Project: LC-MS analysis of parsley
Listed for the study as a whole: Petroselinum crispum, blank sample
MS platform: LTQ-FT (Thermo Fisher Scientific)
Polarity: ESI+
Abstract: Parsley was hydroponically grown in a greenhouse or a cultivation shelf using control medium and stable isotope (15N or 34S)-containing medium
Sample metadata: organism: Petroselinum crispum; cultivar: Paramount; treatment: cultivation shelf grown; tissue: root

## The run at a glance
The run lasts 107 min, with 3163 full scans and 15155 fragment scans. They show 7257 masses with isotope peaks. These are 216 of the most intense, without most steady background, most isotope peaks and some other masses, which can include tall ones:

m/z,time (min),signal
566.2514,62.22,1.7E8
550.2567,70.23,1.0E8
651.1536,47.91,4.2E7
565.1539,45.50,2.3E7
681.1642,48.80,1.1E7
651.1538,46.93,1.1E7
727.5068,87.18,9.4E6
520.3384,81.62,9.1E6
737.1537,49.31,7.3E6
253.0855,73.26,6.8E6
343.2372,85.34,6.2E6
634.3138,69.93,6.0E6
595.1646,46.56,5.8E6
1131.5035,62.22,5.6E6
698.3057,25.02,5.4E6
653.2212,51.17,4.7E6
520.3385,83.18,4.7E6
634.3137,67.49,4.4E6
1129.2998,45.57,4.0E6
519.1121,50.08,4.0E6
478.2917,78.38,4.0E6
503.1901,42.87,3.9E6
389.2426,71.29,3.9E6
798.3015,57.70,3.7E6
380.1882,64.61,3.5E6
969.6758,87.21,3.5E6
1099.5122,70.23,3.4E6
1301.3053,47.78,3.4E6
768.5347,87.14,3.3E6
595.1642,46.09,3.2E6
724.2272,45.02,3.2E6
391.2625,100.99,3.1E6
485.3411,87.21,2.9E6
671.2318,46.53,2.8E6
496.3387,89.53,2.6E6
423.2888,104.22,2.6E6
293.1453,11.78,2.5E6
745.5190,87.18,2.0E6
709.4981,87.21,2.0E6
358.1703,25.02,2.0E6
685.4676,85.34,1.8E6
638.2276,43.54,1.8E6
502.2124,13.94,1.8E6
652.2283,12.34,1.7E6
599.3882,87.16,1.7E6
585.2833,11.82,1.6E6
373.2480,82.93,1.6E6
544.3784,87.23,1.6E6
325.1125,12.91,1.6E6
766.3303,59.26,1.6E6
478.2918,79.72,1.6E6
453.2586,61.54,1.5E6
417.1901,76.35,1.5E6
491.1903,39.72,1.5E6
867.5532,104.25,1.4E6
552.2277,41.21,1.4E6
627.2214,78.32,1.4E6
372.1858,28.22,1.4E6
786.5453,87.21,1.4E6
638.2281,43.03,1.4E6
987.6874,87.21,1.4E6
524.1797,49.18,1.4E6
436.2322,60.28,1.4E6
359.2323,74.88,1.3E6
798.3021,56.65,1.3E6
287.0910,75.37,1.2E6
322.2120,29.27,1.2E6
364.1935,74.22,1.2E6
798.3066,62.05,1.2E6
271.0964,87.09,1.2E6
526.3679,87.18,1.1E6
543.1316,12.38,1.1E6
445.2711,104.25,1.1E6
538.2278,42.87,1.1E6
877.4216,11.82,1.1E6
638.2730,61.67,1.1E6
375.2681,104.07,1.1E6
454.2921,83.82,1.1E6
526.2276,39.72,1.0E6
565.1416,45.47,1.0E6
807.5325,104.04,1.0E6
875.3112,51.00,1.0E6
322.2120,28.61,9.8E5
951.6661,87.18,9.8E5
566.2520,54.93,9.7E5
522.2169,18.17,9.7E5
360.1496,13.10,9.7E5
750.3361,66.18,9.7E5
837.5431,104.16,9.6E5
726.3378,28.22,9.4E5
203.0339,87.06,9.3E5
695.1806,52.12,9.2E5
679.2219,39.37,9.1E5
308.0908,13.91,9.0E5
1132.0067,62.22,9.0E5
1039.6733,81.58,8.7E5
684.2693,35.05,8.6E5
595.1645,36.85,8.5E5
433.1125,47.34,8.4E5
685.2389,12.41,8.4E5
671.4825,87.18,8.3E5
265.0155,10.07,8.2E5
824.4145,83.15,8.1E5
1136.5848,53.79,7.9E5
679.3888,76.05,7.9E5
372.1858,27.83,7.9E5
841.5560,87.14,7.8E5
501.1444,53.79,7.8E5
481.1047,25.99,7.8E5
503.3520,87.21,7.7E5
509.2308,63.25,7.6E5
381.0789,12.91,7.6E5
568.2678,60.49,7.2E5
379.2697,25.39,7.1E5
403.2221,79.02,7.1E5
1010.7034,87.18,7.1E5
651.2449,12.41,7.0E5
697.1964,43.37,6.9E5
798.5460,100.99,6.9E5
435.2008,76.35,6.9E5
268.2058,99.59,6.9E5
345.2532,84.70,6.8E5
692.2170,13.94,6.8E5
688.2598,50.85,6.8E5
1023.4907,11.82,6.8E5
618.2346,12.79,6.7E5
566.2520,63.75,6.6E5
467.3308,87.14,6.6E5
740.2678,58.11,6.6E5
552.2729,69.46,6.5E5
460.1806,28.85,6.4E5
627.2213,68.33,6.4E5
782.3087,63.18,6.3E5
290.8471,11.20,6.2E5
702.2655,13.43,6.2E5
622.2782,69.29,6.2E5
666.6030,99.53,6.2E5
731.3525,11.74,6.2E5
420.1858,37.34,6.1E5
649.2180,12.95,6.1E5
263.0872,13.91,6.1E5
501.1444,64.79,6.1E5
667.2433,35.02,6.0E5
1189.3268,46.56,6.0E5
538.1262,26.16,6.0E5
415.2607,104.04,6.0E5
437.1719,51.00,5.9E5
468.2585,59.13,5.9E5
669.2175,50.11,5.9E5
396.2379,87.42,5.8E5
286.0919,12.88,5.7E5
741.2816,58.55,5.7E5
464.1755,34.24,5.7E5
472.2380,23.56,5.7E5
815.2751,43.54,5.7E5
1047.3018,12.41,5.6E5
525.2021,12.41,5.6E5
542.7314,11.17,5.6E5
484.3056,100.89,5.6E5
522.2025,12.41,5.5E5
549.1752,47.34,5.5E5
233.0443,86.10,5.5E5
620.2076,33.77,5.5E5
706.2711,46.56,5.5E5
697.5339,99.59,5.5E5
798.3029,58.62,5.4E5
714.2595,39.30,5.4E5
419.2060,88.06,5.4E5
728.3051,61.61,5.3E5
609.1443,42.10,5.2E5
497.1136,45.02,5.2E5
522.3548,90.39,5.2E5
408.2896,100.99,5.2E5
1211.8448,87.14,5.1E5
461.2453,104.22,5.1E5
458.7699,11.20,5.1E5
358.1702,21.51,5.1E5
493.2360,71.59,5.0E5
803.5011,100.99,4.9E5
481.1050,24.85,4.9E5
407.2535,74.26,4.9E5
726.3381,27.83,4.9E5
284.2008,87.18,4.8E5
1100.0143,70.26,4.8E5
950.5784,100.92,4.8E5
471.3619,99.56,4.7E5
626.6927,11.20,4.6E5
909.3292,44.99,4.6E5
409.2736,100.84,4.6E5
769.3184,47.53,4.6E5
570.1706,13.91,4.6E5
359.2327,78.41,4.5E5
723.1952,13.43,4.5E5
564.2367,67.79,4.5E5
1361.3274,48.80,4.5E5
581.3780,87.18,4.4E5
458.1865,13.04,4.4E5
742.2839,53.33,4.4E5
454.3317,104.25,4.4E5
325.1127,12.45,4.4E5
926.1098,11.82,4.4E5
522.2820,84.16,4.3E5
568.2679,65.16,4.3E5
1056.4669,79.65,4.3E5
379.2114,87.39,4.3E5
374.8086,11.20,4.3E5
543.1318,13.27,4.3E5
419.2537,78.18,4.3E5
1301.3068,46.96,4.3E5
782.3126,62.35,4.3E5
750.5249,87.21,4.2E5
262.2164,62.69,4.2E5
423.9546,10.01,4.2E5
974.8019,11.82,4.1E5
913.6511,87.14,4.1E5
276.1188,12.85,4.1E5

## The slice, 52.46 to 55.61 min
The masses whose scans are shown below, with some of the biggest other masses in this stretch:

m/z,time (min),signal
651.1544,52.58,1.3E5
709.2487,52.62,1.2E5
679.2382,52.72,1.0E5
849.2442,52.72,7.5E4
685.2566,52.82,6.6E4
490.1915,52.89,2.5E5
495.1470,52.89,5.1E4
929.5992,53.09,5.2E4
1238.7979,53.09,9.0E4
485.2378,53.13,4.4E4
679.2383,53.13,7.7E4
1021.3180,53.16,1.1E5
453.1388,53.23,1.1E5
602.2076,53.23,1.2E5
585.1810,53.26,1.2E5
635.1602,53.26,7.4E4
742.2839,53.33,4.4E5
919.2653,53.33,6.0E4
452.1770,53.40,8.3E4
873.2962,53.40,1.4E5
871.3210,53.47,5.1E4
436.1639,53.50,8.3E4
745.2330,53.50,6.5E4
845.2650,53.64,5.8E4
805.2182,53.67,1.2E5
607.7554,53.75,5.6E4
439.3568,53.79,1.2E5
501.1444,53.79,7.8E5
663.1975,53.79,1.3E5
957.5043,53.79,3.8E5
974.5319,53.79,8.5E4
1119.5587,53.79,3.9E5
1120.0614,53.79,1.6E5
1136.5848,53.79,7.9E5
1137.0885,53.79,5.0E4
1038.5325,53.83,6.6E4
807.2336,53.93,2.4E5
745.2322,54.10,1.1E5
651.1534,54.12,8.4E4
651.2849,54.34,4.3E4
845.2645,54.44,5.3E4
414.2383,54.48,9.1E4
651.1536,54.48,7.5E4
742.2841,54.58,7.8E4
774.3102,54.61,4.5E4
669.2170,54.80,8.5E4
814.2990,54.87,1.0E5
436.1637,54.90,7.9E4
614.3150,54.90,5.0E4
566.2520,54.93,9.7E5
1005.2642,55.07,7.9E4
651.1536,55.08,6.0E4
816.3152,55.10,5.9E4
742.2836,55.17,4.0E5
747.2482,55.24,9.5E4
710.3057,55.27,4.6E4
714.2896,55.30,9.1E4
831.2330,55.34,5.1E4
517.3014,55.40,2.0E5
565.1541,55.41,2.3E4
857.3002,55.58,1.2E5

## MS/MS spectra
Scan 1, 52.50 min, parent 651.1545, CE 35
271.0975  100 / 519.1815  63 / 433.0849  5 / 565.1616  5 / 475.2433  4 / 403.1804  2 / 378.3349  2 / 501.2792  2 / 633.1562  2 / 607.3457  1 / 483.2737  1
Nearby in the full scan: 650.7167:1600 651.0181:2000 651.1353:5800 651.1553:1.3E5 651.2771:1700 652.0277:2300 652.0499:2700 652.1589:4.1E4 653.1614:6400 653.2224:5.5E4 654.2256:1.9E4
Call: Ion formula C29H31O17+; adduct and structure open. This scan alone may not settle the call.
Annotated peaks: 271.0975 C16H15O4+

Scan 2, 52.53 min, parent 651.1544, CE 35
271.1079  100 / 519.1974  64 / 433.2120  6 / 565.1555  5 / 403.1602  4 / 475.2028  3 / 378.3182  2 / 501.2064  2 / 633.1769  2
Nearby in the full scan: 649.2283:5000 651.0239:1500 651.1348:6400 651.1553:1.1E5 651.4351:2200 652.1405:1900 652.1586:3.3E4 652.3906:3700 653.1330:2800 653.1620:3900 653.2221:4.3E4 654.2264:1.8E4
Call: Ion formula C29H31O17+; adduct and structure open. This scan alone may not settle the call. Some main peaks are unassigned, so the spectrum may be mixed.

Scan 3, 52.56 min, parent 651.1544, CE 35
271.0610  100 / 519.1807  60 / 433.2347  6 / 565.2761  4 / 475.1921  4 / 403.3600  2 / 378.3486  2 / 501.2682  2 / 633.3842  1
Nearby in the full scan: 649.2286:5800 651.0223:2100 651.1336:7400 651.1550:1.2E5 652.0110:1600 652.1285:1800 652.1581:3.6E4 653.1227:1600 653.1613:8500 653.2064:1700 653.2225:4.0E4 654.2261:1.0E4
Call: Ion formula C29H31O17+; adduct and structure open. This scan alone may not settle the call.
Annotated peaks: 271.0610 C15H11O5+

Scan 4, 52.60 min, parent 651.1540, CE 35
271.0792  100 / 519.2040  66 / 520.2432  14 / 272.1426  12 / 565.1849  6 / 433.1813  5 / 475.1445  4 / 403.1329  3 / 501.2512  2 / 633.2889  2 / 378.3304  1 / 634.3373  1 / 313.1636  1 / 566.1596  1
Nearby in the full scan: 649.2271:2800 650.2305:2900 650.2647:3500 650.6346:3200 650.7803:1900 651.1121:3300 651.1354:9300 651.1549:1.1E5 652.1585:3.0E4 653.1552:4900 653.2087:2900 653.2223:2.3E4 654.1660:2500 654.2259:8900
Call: Ion formula C29H31O17+; adduct and structure open. This scan alone may not settle the call.

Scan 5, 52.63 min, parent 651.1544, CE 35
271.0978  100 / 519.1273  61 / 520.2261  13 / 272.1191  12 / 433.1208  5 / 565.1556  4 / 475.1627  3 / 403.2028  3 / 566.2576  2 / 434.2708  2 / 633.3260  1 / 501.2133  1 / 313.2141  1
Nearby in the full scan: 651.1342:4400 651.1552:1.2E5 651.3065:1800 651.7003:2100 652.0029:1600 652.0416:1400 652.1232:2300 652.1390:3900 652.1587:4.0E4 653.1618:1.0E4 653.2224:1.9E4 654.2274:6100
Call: Ion formula C29H31O17+; adduct and structure open. This scan alone may not settle the call.
Annotated peaks: 271.0978 C16H15O4+; 272.1191 C20H16O+•; 519.1273 C28H23O10+; 565.1556 C26H29O14+

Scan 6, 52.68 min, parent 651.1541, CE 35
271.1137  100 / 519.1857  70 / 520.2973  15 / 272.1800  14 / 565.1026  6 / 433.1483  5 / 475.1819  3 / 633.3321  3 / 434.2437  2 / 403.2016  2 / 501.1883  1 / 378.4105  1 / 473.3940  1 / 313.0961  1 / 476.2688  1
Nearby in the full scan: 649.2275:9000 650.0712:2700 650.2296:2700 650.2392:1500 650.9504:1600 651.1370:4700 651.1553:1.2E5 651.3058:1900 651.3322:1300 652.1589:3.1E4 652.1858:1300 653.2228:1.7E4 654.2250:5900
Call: Ion formula C29H31O17+; adduct and structure open. This scan alone may not settle the call.

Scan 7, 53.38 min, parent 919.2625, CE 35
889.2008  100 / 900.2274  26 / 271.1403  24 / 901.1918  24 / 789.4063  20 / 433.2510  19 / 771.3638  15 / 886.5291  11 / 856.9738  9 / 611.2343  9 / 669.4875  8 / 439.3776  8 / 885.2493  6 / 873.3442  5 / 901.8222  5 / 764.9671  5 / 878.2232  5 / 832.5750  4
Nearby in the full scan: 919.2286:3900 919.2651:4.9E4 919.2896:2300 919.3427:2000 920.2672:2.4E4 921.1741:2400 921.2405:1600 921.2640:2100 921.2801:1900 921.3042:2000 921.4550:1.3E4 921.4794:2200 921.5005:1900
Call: Ion formula probably C44H48NaO20+. Some main peaks are unassigned, so the spectrum may be mixed.

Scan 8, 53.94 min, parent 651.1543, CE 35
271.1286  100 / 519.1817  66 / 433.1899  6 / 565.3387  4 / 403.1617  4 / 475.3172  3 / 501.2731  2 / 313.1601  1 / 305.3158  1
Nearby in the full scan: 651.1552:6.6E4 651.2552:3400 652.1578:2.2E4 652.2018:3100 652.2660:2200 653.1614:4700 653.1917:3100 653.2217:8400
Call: Formula candidates: C23H32N4O16P+ 0.12. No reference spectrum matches.

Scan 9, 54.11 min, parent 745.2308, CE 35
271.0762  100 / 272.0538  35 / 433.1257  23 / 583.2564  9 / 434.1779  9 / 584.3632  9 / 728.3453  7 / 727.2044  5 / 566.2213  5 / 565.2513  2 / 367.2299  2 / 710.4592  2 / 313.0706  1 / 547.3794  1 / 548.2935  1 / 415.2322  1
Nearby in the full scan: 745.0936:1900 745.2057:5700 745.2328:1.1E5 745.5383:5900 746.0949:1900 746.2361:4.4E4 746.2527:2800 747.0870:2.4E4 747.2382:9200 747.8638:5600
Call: Formula candidates: C32H45N2O14S2+ 0.19. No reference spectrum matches.

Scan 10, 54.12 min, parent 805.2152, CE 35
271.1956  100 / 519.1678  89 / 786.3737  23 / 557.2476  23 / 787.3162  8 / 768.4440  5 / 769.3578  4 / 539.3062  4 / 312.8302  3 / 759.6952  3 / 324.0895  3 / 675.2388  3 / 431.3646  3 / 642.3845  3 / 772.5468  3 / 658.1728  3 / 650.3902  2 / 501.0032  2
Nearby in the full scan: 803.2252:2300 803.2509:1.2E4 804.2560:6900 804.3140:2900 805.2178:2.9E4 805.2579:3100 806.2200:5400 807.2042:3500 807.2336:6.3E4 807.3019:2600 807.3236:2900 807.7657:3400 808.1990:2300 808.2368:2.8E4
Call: Ion formula probably C35H42NaO20+. Some main peaks are unassigned, so the spectrum may be mixed.

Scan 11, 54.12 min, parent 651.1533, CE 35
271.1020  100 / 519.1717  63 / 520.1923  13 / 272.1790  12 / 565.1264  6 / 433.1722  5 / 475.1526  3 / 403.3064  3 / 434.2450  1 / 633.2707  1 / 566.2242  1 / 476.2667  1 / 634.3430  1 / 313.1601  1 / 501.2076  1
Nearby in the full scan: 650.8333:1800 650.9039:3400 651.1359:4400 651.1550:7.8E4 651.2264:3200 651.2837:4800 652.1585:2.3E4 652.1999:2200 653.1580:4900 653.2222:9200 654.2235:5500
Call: Ion formula C29H31O17+; adduct and structure open. This scan alone may not settle the call.
Annotated peaks: 271.1020 C9H19O9+

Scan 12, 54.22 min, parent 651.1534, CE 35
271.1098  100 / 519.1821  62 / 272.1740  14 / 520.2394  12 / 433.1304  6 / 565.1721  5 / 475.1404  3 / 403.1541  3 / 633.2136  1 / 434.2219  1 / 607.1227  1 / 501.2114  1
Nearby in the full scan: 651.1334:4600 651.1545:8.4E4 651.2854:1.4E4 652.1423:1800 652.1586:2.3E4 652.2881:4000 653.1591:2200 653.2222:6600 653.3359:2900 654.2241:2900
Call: Ion formula C29H31O17+; adduct and structure open. This scan alone may not settle the call.

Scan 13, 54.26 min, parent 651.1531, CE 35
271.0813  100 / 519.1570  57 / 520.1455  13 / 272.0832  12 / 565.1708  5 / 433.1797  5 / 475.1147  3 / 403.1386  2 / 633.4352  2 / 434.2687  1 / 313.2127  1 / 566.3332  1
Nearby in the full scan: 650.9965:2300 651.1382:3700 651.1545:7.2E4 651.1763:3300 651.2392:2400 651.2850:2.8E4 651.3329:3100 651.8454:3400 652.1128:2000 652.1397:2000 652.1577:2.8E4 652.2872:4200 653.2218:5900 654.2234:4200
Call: Ion formula C29H31O17+; adduct and structure open. This scan alone may not settle the call.
Annotated peaks: 271.0813 C12H15O7+

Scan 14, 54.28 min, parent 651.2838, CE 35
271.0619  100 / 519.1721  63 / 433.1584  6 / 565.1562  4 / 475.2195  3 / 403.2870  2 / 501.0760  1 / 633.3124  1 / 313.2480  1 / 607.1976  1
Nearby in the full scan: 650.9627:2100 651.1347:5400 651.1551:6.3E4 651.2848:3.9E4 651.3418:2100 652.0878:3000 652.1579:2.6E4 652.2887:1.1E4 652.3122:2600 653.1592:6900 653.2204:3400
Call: Formula candidates: C40H40N2NaO5+ 0.16. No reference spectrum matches. The spectrum may be mixed.

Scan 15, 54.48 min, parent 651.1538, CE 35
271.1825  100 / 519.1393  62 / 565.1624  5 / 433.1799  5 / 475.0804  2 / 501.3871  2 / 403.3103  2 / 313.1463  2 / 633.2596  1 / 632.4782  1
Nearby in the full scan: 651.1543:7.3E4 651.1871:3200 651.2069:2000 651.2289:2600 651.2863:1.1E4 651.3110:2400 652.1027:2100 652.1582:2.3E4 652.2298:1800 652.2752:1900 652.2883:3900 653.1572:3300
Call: Formula candidates: C23H32N4O16P+ 0.13. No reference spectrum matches.

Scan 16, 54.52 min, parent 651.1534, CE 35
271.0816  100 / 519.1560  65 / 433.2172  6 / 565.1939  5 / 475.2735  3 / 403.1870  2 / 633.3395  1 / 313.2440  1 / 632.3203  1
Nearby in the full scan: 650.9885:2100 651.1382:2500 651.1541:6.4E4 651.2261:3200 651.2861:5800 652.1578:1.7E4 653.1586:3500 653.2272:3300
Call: C32H31F3KN2O5S+ fits the precursor's mass; [M+K]+ of C32H31F3N2O5S. Structure not assigned.
Annotated peaks: 565.1939 C31H28F3N2O5+

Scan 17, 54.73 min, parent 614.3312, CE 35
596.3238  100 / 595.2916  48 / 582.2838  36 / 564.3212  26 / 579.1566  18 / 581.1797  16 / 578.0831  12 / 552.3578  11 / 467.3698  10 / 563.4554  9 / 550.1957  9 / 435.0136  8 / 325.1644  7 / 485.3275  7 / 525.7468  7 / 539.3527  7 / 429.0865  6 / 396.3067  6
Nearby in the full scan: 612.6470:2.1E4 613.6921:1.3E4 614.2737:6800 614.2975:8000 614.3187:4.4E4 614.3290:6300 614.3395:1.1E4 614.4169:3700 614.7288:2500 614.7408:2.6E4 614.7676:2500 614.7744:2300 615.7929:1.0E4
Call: Formula candidates: C29H53NNaO9S+ 0.37. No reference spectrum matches. The spectrum may be mixed.

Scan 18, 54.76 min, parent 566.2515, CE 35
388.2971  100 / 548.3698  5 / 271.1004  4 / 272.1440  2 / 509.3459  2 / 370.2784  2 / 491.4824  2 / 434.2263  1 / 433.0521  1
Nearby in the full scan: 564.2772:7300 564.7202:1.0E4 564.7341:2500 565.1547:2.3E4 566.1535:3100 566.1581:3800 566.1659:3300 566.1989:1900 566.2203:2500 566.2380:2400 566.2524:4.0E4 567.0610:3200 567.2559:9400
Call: Formula candidates: C28H41NO9P+ 0.34. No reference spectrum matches.

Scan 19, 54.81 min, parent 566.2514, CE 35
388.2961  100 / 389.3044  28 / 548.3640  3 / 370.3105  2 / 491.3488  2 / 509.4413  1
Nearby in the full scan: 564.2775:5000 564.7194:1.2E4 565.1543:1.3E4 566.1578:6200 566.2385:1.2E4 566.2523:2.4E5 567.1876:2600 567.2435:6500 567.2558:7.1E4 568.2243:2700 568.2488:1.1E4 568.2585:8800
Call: Formula candidates: C28H41NO9P+ 0.31. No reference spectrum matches.

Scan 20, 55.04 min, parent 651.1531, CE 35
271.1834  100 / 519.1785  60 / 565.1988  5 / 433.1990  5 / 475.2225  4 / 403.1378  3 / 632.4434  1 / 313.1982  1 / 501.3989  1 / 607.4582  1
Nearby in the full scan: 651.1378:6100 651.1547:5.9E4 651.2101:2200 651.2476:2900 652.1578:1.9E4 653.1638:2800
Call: Ion formula C29H31O17+; adduct and structure open. This scan alone may not settle the call. Some main peaks are unassigned, so the spectrum may be mixed.

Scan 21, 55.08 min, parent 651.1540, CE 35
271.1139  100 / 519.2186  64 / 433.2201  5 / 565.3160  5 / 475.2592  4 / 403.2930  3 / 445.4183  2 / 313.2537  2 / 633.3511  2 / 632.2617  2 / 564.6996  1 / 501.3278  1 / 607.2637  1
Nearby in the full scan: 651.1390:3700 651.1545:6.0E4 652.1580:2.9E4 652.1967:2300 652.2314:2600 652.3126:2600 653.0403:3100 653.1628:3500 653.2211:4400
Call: Ion formula C29H31O17+; adduct and structure open. This scan alone may not settle the call.

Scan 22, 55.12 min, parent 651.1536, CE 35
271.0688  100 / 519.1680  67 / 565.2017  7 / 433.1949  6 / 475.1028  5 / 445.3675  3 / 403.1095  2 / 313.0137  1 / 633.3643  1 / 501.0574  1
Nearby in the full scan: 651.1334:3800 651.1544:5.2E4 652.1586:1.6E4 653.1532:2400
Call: Ion formula C29H31O17+; adduct and structure open. This scan alone may not settle the call. Some main peaks are unassigned, so the spectrum may be mixed.

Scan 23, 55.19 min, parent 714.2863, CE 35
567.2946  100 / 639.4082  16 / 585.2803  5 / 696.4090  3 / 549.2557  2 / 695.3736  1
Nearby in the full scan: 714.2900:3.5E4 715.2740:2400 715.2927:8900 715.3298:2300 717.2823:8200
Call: Formula candidates: C35H44N3O13+ 0.09. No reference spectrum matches.

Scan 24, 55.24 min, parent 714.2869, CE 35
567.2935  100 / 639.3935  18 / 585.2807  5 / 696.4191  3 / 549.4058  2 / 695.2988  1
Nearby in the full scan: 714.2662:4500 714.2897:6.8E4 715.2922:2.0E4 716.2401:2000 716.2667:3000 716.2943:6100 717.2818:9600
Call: Formula candidates: C35H44N3O13+ 0.08. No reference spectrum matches.

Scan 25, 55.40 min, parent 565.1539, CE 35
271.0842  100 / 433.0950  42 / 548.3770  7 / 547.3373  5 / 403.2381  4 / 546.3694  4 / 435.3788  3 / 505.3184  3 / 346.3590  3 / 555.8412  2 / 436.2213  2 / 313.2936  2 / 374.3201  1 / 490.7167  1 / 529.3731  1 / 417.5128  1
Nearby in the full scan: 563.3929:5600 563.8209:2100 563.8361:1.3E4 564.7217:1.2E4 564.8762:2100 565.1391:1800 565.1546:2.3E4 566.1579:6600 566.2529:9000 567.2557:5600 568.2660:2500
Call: Formula candidates: C30H29O9S+ 0.10. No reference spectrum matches.

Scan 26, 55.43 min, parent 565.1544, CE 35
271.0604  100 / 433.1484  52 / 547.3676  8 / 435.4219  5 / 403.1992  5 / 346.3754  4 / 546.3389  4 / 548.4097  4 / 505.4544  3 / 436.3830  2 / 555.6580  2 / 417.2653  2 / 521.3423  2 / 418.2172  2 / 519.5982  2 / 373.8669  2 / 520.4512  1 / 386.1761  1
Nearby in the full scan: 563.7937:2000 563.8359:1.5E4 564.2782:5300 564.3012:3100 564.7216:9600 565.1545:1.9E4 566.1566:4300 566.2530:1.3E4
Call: Formula candidates: C26H29O14+ 0.58. If right, neutral C26H28O14, [M+H]+. Under C26H29O14+: fragments: 433.1484 C22H25O9+, 271.0604 C15H11O5+. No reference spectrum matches.

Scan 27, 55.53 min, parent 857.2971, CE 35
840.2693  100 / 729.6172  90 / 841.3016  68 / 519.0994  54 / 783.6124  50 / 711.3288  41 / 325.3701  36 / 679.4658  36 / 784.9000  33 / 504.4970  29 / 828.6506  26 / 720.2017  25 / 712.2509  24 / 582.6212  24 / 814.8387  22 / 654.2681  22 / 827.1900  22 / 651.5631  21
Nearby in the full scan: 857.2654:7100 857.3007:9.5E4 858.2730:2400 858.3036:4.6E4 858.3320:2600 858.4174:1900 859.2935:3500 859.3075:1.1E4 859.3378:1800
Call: Precursor loses NH3 to 840.2693. Formula: undetermined. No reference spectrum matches.

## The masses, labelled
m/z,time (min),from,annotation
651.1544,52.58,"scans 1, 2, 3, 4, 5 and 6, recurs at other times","probably C29H31O17+ (perhaps background, or a peak's tail)"
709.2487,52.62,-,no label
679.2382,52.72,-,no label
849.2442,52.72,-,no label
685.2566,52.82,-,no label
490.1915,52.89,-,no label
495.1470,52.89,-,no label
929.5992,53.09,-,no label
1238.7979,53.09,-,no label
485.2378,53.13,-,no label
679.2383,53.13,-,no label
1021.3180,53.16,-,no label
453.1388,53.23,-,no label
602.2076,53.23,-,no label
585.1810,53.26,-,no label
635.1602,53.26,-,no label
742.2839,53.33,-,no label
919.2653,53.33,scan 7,tentatively C44H48NaO20+ (the spectrum may be mixed)
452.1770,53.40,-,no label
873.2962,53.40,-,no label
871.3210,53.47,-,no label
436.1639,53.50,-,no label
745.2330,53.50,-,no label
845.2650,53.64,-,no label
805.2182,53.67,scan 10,tentatively C35H42NaO20+ (the spectrum may be mixed)
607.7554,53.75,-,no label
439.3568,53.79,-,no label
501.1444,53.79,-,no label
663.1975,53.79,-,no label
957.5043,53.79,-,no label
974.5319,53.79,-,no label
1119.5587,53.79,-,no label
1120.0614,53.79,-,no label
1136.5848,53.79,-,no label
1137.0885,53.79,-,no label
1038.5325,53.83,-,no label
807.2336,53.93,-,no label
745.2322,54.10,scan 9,no label
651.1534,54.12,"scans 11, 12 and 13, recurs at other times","probably C29H31O17+ (perhaps background, or a peak's tail)"
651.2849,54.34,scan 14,no label
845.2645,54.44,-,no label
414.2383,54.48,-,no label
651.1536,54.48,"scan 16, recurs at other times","probably C32H31F3N2O5S [M+K]+ (perhaps background, or a peak's tail)"
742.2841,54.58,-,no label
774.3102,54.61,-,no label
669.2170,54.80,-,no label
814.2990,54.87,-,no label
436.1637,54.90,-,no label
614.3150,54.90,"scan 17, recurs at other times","no label (perhaps background, or a peak's tail)"
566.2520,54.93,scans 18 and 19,no label
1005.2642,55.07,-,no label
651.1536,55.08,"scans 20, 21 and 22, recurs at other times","probably C29H31O17+ (the spectrum may be mixed) (perhaps background, or a peak's tail)"
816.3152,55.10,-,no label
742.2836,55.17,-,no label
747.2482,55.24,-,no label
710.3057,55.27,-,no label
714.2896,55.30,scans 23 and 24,no label
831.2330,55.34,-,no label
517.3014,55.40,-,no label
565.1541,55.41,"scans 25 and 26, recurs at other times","no label (perhaps background, or a peak's tail)"
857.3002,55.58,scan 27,no label